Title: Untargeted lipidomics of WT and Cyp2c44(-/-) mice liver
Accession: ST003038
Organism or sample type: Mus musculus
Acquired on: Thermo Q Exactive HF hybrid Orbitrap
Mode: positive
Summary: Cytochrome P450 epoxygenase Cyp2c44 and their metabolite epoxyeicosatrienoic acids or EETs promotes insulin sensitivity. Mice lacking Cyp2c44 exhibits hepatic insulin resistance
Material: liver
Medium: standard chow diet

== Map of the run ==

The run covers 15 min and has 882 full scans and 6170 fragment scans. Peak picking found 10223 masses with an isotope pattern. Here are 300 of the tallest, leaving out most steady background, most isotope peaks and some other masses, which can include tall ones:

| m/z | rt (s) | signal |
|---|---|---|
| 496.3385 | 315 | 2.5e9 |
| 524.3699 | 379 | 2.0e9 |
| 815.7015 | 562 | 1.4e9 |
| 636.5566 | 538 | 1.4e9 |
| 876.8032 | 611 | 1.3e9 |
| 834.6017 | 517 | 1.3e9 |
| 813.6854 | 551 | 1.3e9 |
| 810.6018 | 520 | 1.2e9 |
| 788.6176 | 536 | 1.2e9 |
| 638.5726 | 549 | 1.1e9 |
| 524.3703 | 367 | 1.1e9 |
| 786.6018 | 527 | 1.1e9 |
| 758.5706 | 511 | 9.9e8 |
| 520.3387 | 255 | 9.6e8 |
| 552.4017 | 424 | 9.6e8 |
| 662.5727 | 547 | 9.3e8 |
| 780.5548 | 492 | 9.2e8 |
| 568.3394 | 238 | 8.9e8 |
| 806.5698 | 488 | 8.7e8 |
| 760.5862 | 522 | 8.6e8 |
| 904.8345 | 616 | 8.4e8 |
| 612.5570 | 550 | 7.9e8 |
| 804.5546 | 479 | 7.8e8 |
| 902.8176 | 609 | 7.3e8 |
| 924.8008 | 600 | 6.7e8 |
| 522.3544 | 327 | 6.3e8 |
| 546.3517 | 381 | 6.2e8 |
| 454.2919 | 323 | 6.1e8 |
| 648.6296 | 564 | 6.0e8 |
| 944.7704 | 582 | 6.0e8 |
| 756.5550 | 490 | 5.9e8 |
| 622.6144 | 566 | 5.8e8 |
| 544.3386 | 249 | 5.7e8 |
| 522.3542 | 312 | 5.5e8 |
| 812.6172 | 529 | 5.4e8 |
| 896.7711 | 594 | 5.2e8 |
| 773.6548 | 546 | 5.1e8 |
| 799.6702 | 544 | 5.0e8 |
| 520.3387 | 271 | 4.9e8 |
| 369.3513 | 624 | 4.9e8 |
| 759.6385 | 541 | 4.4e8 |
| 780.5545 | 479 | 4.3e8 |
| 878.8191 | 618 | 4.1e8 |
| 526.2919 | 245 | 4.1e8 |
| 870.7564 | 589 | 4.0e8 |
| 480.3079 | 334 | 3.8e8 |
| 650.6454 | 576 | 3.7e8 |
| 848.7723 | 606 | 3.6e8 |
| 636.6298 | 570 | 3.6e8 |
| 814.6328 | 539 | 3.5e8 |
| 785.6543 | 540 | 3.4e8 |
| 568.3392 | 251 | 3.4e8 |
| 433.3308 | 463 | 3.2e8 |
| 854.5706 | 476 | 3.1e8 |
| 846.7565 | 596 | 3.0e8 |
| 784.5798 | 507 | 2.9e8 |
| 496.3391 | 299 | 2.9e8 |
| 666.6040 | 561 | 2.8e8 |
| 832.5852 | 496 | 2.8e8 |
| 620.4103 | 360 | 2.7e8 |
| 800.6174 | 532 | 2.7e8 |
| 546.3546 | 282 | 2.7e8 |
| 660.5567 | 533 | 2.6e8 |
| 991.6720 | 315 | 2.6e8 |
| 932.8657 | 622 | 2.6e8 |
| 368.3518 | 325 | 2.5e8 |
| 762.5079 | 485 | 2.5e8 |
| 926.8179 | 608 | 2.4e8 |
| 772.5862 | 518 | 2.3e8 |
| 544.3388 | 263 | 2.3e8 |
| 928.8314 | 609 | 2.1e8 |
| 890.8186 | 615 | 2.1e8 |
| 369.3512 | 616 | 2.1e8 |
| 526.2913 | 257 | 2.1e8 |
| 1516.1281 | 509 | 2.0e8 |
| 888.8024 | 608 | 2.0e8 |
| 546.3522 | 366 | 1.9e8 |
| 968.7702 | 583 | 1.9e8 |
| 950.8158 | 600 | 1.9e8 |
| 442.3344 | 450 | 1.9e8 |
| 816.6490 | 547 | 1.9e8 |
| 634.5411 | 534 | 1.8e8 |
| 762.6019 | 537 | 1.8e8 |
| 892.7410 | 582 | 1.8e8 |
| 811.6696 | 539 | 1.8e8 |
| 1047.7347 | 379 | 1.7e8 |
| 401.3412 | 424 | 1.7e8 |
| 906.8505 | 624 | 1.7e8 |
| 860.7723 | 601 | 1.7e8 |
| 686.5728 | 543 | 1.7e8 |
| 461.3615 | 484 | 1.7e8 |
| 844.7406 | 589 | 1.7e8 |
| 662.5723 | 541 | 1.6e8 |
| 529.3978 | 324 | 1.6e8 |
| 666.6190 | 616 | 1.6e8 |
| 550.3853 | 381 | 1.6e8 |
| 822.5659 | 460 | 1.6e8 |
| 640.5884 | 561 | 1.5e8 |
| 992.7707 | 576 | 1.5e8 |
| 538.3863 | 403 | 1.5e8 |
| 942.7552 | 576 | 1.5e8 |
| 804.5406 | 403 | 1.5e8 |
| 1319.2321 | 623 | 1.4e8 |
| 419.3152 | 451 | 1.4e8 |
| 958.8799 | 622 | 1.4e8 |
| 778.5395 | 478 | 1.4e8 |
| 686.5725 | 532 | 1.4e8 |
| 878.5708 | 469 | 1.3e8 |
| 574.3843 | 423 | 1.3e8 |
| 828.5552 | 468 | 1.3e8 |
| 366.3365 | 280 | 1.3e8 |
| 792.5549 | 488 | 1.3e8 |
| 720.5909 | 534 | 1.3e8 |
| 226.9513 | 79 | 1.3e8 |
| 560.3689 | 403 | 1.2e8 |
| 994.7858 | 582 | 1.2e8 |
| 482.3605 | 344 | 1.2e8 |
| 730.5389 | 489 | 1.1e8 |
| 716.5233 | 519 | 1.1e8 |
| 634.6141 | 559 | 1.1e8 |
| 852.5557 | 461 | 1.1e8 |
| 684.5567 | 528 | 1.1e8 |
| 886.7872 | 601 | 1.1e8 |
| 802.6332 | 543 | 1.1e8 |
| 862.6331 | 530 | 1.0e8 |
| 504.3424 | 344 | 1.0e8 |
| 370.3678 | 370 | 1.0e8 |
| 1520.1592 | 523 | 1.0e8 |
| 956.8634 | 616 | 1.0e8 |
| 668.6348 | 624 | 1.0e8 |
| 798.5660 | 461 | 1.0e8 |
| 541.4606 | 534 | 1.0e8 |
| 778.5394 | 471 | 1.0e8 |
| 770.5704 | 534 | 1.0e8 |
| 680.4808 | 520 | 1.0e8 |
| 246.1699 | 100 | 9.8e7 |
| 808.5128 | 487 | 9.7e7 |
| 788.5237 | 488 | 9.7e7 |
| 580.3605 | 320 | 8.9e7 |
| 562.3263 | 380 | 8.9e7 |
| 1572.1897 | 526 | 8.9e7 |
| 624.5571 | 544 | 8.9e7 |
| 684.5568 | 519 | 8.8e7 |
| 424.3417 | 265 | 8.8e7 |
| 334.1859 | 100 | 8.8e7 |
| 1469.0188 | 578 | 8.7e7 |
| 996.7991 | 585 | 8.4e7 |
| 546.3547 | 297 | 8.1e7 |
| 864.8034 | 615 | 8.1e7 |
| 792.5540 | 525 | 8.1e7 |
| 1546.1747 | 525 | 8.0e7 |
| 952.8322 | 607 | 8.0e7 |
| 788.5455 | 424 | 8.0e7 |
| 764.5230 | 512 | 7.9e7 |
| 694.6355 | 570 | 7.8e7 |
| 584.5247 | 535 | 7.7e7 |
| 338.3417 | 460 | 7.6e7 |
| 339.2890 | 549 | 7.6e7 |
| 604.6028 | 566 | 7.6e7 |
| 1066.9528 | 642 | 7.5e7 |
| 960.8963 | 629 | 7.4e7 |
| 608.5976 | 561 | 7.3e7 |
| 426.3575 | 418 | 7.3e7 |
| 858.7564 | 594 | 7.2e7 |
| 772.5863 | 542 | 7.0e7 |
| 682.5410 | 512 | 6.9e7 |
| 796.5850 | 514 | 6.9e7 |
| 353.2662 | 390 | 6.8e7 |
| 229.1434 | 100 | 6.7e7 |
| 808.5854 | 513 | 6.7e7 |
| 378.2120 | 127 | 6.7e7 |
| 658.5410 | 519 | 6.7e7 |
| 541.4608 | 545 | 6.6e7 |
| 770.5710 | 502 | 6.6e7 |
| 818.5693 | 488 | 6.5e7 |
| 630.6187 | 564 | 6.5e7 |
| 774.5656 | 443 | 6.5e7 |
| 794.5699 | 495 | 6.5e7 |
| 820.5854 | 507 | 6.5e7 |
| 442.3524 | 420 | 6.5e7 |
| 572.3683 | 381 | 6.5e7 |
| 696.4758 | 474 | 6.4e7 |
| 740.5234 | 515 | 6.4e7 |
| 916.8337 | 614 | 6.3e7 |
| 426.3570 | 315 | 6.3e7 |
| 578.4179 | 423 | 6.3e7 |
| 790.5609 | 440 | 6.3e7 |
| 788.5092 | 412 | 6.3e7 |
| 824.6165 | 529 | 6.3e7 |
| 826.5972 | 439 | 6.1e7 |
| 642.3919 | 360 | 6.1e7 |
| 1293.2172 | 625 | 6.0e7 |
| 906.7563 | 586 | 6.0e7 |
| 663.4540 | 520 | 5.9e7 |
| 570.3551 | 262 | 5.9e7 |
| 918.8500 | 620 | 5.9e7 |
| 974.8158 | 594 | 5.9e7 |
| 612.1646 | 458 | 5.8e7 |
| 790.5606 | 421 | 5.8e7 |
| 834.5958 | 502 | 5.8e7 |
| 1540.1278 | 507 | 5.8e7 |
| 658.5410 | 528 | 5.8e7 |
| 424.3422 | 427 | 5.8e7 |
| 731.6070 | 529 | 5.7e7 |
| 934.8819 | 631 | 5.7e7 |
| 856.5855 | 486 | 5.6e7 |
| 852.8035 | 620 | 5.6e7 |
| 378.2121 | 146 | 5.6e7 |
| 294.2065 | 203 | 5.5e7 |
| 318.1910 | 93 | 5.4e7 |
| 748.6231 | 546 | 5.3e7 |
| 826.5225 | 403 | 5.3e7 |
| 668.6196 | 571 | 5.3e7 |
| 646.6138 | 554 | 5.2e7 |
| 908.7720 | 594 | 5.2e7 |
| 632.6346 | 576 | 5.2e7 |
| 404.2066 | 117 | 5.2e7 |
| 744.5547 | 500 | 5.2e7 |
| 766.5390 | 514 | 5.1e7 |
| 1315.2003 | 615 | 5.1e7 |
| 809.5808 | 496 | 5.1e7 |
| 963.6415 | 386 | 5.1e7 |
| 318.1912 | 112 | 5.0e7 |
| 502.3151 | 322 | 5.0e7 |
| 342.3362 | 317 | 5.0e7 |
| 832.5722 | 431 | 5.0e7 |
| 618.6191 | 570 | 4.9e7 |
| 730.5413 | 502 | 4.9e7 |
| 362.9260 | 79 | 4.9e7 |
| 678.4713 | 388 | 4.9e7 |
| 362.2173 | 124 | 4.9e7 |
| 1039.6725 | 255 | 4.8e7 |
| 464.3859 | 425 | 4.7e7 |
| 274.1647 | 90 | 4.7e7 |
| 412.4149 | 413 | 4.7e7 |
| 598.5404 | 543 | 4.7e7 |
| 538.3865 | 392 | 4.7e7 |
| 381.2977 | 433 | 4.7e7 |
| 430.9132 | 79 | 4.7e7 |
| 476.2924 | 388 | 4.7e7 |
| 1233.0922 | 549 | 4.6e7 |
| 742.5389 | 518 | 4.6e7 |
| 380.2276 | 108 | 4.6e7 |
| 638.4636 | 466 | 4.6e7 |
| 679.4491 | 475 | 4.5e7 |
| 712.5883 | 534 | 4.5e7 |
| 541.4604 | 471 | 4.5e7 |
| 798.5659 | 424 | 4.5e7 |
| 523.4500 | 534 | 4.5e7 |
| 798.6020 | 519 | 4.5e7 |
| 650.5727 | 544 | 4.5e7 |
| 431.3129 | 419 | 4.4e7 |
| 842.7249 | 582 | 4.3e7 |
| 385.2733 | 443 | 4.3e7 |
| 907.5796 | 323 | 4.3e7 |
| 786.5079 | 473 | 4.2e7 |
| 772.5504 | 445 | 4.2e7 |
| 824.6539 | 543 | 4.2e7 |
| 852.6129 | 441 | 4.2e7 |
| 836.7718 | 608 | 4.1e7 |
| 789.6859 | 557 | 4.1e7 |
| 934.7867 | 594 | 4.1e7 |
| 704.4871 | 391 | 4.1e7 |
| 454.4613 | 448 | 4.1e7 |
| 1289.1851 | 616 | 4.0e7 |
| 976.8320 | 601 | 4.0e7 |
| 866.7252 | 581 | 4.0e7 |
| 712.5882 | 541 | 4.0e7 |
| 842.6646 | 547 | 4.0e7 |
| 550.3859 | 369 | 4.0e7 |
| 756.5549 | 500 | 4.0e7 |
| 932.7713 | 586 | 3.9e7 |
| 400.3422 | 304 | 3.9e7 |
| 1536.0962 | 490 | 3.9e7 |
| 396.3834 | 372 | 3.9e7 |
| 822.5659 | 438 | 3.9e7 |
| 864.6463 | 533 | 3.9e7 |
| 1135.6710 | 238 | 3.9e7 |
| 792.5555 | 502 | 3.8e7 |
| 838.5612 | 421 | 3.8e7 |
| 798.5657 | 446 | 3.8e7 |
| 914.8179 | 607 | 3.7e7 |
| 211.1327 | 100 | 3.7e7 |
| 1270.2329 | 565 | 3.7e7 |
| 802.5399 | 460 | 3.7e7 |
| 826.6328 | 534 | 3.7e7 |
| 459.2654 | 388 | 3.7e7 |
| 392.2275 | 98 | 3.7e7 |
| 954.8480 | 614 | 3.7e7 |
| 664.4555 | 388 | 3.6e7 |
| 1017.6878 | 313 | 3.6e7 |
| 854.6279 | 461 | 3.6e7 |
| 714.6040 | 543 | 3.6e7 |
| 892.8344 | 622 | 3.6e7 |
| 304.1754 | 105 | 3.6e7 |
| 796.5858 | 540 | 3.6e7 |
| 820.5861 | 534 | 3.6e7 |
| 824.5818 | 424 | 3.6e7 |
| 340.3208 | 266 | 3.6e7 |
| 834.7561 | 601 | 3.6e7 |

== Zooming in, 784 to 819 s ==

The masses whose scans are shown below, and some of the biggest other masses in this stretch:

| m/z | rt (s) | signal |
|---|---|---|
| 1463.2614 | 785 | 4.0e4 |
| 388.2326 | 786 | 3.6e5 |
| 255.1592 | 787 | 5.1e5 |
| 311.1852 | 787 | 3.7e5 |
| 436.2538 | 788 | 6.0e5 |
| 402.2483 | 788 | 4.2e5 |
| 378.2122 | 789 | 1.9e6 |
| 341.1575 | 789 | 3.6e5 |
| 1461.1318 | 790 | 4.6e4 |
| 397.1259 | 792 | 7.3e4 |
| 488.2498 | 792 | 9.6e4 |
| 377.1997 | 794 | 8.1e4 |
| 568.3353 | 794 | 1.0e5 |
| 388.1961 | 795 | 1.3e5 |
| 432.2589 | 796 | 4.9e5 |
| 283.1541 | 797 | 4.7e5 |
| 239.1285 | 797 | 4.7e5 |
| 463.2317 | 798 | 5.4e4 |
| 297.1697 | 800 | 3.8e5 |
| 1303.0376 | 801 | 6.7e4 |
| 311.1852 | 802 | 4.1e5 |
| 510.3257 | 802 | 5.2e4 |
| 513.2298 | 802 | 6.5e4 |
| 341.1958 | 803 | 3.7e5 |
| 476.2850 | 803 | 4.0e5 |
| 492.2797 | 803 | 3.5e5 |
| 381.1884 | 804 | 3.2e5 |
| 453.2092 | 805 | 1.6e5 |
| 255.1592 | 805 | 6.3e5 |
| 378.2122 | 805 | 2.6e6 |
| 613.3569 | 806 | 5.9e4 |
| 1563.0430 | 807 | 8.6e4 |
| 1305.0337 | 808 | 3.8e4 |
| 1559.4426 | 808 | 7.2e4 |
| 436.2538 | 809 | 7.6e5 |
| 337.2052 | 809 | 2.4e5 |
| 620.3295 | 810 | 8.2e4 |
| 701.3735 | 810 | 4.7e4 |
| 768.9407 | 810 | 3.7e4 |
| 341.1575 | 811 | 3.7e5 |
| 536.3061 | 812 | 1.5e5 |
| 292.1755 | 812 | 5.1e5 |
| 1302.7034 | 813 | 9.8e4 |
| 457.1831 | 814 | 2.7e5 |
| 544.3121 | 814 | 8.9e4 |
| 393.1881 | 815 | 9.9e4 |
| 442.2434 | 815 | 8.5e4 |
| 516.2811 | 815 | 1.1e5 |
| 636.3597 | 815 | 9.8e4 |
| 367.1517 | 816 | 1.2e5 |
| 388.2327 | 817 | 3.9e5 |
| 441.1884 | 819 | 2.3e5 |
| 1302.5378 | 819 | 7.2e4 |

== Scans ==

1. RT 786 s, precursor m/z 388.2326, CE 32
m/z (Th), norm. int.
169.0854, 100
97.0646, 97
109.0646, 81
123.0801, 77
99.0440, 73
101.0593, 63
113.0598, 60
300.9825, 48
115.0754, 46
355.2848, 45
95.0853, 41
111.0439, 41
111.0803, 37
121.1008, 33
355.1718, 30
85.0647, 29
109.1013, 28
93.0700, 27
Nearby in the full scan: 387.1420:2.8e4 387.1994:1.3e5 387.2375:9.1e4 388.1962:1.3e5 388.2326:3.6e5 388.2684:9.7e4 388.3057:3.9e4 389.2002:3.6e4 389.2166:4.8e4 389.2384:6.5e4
Tentative composition C19H34NO7+. This ion alone may not settle the call.

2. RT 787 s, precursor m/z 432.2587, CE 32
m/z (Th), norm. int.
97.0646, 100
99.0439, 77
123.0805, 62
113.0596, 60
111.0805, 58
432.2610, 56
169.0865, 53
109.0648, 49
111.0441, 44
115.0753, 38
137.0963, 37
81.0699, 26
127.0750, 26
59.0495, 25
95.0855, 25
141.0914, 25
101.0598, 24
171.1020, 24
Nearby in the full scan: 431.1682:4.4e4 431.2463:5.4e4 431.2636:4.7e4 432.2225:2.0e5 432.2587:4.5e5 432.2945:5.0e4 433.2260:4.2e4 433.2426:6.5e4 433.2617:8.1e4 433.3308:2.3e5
Ion C21H38NO8+, likely [M+NH4]+ of C21H34O8; structure open.

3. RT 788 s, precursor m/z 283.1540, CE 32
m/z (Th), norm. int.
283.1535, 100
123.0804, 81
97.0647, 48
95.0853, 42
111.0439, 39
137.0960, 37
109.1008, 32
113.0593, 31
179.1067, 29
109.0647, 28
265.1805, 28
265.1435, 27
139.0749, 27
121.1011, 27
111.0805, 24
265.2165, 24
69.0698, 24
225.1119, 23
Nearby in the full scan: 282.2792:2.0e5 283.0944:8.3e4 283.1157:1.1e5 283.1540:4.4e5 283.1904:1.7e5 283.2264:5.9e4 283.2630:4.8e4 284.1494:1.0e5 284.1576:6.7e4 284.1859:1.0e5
Losses from the precursor: H2O to 265.1435, C6H10O4 to 137.0960. Ion C15H23O5+, likely [M+H]+ of C15H22O5; structure open. The spectrum may be mixed.
Possible structures for C15H22O5 [M+H]+ (probability):
  artemisinin, CC1CCC2C(C)C(=O)OC3OC4(C)CCC1C32OO4, p=0.28
  CC(C=CC1(O)C2(C)COC1(C)CC(O)C2)=CC(=O)O, p=0.09
  CC1CCC23OOC(C)(O2)C2OC3(C1)C(C)C(=O)C2C, p=0.05
  other, p=0.58

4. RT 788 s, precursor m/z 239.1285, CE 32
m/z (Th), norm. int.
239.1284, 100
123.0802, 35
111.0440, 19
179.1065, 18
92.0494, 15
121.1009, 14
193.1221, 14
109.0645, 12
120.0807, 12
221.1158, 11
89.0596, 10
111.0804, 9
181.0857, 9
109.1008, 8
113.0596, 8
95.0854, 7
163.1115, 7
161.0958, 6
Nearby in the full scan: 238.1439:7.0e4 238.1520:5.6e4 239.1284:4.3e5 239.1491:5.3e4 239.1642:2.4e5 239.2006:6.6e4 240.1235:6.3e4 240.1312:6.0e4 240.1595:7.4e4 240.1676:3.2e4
Losses from the precursor: CH2O2 to 193.1221, C2H4O2 to 179.1065. Fragments with one fitting formula: 109.1008 C8H13+, 95.0854 C7H11+, 89.0596 C4H9O2+. Often a marker: 89.0596 (polyethylene glycol unit); isomers are possible. Ranked ion formulas (unconfirmed): C13H19O4+ 0.93. Top candidate: [M+H]+ of C13H18O4. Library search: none. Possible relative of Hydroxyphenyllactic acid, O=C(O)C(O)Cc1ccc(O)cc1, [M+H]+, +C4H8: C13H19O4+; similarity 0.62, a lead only. The spectrum may be mixed.

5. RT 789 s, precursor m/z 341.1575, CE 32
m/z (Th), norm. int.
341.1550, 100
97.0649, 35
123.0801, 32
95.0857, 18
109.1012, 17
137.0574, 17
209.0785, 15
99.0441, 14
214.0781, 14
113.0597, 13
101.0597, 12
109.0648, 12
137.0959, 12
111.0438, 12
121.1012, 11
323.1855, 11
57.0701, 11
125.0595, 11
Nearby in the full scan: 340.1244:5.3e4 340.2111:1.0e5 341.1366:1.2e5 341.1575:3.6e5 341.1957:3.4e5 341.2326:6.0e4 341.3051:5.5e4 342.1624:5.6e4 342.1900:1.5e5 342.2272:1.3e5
Ion C15H26NaO7+, likely [M+Na]+ of C15H26O7; structure open. This scan alone may not settle the call. The spectrum may be mixed.

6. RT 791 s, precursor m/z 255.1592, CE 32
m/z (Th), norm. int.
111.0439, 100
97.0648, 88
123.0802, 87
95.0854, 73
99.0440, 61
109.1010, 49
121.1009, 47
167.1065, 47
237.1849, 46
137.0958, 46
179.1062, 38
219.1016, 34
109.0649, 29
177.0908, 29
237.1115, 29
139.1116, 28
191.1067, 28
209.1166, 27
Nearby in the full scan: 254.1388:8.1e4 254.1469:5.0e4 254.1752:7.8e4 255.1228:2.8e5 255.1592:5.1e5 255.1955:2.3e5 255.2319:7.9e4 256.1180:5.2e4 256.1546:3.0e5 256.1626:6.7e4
Losses from the precursor: C6H10O4 to 109.1010. Ion C14H23O4+, likely [M+H]+ of C14H22O4; structure open. The spectrum may be mixed.

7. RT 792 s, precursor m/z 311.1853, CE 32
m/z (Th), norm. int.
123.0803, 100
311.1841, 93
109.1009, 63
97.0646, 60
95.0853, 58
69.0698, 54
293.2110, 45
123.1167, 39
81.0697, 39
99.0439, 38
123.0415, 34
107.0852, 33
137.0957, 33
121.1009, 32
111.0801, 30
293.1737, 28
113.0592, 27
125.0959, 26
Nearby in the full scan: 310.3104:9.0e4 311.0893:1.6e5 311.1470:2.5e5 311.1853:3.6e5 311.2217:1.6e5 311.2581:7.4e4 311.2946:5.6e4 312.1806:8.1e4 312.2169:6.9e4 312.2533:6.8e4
Tentative composition C17H27O5+. The spectrum may be mixed.

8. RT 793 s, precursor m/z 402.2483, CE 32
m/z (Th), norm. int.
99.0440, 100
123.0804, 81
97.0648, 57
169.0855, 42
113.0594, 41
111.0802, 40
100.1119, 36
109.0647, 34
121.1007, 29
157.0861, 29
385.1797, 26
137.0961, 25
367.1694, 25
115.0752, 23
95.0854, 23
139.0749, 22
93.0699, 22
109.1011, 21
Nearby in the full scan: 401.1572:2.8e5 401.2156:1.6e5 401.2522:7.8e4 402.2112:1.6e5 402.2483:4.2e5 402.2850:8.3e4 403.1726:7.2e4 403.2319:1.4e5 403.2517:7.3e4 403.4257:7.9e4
Tentative composition C20H36NO7+.

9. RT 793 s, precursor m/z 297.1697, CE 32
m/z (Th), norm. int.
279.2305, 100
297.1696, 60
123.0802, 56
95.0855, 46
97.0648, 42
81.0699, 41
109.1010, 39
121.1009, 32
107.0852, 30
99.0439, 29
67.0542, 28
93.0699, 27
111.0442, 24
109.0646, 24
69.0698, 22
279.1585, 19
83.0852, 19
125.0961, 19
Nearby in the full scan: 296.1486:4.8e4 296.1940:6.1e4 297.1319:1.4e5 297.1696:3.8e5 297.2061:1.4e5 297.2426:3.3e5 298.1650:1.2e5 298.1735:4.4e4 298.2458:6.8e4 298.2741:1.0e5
Tentative composition C16H25O5+. This scan alone may not settle the call. The spectrum may be mixed.

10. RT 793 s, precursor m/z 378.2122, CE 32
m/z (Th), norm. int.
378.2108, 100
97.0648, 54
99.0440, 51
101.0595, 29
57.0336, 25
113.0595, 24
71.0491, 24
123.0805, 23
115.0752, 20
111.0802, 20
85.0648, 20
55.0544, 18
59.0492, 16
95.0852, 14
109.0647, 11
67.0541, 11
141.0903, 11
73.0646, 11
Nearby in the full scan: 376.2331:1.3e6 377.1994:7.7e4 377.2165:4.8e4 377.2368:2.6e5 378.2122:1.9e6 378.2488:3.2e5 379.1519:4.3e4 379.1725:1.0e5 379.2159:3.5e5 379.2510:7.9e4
Tentative composition C17H32NO8+. This scan alone may not settle the call.

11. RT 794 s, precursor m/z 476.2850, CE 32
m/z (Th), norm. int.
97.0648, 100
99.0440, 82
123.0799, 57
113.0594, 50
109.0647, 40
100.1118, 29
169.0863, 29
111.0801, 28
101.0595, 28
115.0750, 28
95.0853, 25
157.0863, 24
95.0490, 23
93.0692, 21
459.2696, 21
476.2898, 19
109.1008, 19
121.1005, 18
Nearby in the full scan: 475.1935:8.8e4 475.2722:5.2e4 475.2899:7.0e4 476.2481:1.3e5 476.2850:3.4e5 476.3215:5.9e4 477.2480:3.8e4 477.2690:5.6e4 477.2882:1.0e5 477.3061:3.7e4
Tentative composition C23H42NO9+.

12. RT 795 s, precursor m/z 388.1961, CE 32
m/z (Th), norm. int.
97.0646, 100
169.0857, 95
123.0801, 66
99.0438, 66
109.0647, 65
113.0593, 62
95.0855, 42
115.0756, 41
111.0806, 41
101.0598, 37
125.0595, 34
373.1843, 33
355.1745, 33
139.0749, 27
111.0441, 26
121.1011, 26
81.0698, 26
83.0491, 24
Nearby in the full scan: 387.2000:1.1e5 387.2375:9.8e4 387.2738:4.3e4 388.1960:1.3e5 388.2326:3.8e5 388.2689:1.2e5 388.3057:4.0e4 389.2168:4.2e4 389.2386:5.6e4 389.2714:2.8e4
Tentative composition C18H30NO8+. The spectrum may be mixed.

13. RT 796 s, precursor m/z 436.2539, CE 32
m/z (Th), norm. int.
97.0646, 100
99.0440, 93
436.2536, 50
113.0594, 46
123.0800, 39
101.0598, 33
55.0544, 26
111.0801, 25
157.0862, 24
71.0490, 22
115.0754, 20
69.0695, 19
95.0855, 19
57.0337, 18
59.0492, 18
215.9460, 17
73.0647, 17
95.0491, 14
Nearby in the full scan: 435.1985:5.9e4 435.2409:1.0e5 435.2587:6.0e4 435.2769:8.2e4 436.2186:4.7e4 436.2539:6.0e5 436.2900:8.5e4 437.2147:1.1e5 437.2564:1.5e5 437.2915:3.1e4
Ion C20H38NO9+, likely [M+NH4]+ of C20H34O9; structure open.

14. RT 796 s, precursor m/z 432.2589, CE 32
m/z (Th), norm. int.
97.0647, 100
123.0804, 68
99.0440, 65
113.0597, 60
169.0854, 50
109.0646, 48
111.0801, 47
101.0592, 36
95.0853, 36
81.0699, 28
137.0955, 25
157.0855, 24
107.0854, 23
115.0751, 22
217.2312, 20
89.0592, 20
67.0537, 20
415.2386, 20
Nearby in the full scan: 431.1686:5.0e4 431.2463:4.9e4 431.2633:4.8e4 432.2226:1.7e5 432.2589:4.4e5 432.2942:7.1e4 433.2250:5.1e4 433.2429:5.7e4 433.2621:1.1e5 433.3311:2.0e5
Fragments with one fitting formula: 107.0854 C8H11+, 95.0853 C7H11+, 89.0592 C4H9O2+, 81.0699 C6H9+, 67.0537 C5H7+. Often a marker: 89.0592 (polyethylene glycol unit); isomers are possible. Ranked ion formulas (unconfirmed): C21H38NO8+ 0.62. Top candidate: [M+NH4]+ of C21H34O8. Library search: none.

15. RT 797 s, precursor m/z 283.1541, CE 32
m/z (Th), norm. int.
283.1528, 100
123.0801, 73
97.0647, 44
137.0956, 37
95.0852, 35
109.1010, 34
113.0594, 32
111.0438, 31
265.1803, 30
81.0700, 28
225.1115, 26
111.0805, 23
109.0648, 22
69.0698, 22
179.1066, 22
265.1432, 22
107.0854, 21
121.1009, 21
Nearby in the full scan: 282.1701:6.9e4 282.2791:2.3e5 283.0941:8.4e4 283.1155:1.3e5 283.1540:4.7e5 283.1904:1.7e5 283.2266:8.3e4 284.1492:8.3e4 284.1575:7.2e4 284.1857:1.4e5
Losses from the precursor: H2O to 265.1432, C6H10O4 to 137.0956. Ion C15H23O5+, likely [M+H]+ of C15H22O5; structure open. The spectrum may be mixed.
Possible structures for C15H22O5 [M+H]+ (probability):
  artemisinin, CC1CCC2C(C)C(=O)OC3OC4(C)CCC1C32OO4, p=0.29
  CC(C=CC1(O)C2(C)COC1(C)CC(O)C2)=CC(=O)O, p=0.09
  CC1CCC23OOC(C)(O2)C2OC3(C1)C(C)C(=O)C2C, p=0.05
  other, p=0.57

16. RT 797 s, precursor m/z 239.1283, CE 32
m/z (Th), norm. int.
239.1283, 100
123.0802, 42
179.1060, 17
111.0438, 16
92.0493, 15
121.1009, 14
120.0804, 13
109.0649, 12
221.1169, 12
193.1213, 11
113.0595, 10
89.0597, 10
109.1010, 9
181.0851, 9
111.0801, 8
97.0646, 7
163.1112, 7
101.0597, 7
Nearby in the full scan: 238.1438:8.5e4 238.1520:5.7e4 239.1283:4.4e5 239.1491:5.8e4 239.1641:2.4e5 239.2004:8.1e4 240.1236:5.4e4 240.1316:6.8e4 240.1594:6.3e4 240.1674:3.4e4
Losses from the precursor: C2H4O2 to 179.1060. Fragments with one fitting formula: 109.1010 C8H13+, 89.0597 C4H9O2+. Often a marker: 89.0597 (polyethylene glycol unit); isomers are possible. Ranked ion formulas (unconfirmed): C13H19O4+ 0.92. Top candidate: [M+H]+ of C13H18O4. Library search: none. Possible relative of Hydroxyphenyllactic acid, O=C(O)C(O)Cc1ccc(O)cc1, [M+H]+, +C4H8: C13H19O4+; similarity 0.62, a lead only. The spectrum may be mixed.

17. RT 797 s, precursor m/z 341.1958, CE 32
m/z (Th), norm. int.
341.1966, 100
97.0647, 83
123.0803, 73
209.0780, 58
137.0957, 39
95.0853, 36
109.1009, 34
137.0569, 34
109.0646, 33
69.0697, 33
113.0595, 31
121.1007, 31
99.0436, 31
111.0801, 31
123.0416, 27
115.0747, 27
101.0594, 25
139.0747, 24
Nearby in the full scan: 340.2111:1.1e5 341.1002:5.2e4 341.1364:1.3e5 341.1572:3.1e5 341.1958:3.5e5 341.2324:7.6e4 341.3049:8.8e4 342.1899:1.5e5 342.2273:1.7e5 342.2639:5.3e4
Tentative composition C18H29O6+. This scan alone may not settle the call. The spectrum may be mixed.

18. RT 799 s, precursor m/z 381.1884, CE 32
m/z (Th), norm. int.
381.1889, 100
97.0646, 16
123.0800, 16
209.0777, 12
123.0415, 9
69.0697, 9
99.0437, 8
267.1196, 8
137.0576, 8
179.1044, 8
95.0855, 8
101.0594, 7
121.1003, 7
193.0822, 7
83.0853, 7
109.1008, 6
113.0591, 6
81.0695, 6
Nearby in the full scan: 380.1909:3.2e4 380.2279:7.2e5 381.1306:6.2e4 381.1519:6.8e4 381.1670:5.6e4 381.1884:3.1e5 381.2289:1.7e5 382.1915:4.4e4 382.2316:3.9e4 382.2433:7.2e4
Tentative composition C18H30NaO7+. The spectrum may be mixed.

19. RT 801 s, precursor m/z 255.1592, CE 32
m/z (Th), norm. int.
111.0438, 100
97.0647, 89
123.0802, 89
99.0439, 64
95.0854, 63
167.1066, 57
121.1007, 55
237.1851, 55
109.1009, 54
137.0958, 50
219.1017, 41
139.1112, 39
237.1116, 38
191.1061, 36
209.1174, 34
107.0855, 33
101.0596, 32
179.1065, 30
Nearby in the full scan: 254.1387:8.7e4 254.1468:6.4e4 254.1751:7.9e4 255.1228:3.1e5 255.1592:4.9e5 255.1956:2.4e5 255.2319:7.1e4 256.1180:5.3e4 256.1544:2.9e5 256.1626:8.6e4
Losses from the precursor: C2H6O to 209.1174, C6H10O4 to 109.1009. Ion C14H23O4+, likely [M+H]+ of C14H22O4; structure open. The spectrum may be mixed.

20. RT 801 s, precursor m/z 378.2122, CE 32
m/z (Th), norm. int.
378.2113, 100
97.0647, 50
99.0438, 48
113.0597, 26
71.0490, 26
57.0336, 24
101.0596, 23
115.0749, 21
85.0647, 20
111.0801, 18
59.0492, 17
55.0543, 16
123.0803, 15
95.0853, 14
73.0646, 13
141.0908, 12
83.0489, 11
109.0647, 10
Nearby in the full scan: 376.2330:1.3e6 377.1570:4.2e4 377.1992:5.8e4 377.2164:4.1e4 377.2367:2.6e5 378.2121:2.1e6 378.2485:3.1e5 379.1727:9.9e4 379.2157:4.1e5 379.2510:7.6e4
Ion C17H32NO8+, likely [M+NH4]+ of C17H28O8; structure open. This scan alone may not settle the call.
Possible structures for C17H28O8 [M+NH4]+ (probability):
  C(OCC(COCC1CO1)(COCC1CO1)COCC1CO1)C1CO1, p=0.16
  other, p=0.84

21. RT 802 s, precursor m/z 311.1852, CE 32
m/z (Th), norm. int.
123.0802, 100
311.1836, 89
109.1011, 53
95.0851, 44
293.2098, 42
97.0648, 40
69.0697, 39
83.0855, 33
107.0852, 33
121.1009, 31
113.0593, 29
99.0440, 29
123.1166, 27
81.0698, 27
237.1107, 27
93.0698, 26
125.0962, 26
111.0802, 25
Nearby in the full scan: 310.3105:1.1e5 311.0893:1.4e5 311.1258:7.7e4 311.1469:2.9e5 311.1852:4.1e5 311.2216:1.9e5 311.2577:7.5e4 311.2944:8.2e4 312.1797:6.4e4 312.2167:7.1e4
Tentative composition C15H28NaO5+. The spectrum may be mixed.

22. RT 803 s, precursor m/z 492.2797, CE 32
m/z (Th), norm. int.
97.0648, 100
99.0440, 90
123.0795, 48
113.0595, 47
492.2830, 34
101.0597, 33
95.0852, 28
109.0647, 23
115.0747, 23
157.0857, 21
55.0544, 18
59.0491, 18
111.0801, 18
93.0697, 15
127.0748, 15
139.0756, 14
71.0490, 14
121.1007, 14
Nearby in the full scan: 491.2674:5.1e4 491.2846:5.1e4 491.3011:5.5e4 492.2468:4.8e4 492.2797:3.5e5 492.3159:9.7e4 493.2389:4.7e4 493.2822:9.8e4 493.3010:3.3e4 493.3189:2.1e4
Tentative composition C23H42NO10+. This scan alone may not settle the call.

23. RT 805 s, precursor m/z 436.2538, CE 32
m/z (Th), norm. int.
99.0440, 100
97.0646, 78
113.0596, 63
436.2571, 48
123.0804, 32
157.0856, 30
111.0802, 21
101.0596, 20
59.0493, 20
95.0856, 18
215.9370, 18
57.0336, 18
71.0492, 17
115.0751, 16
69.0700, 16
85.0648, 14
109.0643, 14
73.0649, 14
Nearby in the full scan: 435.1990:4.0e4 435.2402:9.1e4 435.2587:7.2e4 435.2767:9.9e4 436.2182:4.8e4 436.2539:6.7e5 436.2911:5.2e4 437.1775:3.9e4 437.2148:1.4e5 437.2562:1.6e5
Ion C20H38NO9+, likely [M+NH4]+ of C20H34O9; structure open.

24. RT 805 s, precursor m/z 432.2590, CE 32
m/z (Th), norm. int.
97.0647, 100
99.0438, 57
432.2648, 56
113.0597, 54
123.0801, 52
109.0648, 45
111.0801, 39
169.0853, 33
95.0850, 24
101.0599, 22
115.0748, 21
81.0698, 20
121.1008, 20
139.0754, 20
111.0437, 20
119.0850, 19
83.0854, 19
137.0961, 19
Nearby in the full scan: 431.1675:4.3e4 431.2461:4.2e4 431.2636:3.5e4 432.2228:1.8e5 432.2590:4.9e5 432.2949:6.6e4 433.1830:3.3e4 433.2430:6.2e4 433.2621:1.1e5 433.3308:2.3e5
Fragments with one fitting formula: 119.0850 C9H11+, 95.0850 C7H11+, 83.0854 C6H11+, 81.0698 C6H9+. Ranked ion formulas (unconfirmed): C21H38NO8+ 0.63. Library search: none.

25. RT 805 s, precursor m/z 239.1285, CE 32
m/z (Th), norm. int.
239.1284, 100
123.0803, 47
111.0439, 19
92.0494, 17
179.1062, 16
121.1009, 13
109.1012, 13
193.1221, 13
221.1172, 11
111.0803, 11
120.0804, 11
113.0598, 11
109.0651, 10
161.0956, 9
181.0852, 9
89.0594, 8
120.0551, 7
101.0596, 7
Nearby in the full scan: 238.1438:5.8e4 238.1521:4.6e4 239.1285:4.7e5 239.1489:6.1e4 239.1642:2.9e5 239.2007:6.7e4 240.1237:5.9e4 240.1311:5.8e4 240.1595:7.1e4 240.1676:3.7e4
Losses from the precursor: C2H4O2 to 179.1062. Fragments with one fitting formula: 120.0551 C6H6N3+, 109.1012 C8H13+, 109.0651 C7H9O+, 92.0494 C6H6N+, 89.0594 C4H9O2+. Often a marker: 89.0594 (polyethylene glycol unit); isomers are possible. No confident formula. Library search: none. The spectrum may be mixed.

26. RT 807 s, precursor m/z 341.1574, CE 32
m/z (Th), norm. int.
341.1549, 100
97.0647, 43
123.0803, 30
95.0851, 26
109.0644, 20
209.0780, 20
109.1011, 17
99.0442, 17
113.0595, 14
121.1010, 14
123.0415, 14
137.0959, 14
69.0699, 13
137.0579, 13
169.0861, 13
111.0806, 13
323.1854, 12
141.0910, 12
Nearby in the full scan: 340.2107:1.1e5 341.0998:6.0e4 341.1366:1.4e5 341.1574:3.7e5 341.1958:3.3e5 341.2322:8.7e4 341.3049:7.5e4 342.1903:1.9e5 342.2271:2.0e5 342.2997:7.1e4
Ion C15H26NaO7+, likely [M+Na]+ of C15H26O7; structure open. The spectrum may be mixed.

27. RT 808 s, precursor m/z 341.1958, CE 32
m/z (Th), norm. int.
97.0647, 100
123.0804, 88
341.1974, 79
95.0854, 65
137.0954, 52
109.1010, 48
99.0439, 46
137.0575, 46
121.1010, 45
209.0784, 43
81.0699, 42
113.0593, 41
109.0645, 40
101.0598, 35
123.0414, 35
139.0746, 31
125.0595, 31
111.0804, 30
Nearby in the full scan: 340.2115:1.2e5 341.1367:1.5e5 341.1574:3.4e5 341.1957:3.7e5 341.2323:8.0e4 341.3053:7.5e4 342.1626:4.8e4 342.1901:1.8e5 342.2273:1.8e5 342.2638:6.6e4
Tentative composition C18H29O6+. This scan alone may not settle the call. The spectrum may be mixed.

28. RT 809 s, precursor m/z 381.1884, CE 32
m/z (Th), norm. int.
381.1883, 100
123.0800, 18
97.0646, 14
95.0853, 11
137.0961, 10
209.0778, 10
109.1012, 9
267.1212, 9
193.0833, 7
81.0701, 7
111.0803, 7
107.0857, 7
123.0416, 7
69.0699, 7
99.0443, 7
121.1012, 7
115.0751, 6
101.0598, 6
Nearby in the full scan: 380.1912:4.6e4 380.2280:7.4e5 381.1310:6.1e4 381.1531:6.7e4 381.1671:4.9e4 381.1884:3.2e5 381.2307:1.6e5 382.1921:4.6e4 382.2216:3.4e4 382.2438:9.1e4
Ion C18H30NaO7+, likely [M+Na]+ of C18H30O7; structure open. The spectrum may be mixed.

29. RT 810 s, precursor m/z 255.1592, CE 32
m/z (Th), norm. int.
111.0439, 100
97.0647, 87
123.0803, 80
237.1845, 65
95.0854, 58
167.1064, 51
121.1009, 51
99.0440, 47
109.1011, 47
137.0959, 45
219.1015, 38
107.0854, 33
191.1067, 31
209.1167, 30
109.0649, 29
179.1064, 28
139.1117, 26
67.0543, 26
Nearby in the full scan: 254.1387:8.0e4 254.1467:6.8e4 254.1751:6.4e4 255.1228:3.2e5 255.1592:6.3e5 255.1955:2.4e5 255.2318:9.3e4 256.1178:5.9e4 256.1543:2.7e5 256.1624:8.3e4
Losses from the precursor: C6H10O4 to 109.1011. Ion C14H23O4+, likely [M+H]+ of C14H22O4; structure open. The spectrum may be mixed.

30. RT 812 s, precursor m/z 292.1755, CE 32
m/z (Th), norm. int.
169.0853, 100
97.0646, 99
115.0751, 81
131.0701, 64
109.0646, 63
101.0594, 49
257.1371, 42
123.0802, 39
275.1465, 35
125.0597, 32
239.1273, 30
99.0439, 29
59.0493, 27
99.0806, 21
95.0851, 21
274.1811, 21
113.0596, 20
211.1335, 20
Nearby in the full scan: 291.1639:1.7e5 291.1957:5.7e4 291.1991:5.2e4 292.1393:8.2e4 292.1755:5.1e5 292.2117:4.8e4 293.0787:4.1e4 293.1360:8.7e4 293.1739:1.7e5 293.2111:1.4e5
Losses from the precursor: H2O + NH3 to 257.1371. Ion C13H26NO6+, likely [M+NH4]+ of C13H22O6; structure open.

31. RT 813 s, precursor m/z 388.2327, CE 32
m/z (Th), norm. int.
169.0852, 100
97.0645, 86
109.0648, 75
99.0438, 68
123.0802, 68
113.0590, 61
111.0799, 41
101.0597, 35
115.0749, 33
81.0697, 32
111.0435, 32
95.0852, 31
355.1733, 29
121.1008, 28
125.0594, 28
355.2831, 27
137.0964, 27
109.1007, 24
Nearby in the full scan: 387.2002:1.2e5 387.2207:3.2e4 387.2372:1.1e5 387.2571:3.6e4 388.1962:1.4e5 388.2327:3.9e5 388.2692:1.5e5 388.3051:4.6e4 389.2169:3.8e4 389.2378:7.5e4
Tentative composition C19H34NO7+. This ion alone may not settle the call.

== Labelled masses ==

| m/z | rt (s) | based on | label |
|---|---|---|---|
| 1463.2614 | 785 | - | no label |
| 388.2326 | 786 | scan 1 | tentatively C19H34NO7+ |
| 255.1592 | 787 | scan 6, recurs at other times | probably C14H22O4 [M+H]+ (the spectrum may be mixed) (perhaps background, or a peak's tail) |
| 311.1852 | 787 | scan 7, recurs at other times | tentatively C17H27O5+ (the spectrum may be mixed) (perhaps background, or a peak's tail) |
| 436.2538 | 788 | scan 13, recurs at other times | probably C20H34O9 [M+NH4]+ (perhaps background, or a peak's tail) |
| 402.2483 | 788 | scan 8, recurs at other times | tentatively C20H36NO7+ (perhaps background, or a peak's tail) |
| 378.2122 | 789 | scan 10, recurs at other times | tentatively C17H32NO8+ (perhaps background, or a peak's tail) |
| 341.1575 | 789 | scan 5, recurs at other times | probably C15H26O7 [M+Na]+ (the spectrum may be mixed) (perhaps background, or a peak's tail) |
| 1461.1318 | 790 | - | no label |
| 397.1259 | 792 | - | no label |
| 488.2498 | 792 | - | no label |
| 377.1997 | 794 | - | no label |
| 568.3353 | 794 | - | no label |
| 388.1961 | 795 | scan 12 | tentatively C18H30NO8+ (the spectrum may be mixed) |
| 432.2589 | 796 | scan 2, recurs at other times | probably C21H34O8 [M+NH4]+ (perhaps background, or a peak's tail) |
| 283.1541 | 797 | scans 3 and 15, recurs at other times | probably C15H22O5 [M+H]+ (the spectrum may be mixed) (perhaps background, or a peak's tail) |
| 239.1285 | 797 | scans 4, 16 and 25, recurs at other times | no label (perhaps background, or a peak's tail) |
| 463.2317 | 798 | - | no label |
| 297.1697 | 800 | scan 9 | tentatively C16H25O5+ (the spectrum may be mixed) |
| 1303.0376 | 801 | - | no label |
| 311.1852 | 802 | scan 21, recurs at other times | tentatively C15H28NaO5+ (the spectrum may be mixed) (perhaps background, or a peak's tail) |
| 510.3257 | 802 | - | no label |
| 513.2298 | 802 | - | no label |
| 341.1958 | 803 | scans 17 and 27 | tentatively C18H29O6+ (the spectrum may be mixed) |
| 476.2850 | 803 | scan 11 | tentatively C23H42NO9+ |
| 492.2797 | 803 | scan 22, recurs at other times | tentatively C23H42NO10+ (perhaps background, or a peak's tail) |
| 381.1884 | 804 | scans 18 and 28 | probably C18H30O7 [M+Na]+ (the spectrum may be mixed) |
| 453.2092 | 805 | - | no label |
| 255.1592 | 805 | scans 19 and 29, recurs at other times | probably C14H22O4 [M+H]+ (the spectrum may be mixed) (perhaps background, or a peak's tail) |
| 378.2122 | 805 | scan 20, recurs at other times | probably C17H28O8 [M+NH4]+ (perhaps background, or a peak's tail) |
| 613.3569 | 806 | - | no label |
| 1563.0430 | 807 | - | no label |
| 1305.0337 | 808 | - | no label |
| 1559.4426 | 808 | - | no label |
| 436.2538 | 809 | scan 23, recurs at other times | probably C20H34O9 [M+NH4]+ (perhaps background, or a peak's tail) |
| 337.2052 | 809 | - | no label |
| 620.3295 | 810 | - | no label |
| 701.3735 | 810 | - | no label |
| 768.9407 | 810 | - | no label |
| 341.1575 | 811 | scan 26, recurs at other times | probably C15H26O7 [M+Na]+ (the spectrum may be mixed) (perhaps background, or a peak's tail) |
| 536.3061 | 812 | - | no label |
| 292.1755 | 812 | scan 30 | probably C13H22O6 [M+NH4]+ |
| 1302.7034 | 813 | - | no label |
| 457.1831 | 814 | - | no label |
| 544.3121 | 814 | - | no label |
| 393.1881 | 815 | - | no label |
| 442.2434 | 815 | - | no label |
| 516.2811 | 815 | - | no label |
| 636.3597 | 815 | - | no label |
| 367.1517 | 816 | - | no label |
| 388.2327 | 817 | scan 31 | tentatively C19H34NO7+ |
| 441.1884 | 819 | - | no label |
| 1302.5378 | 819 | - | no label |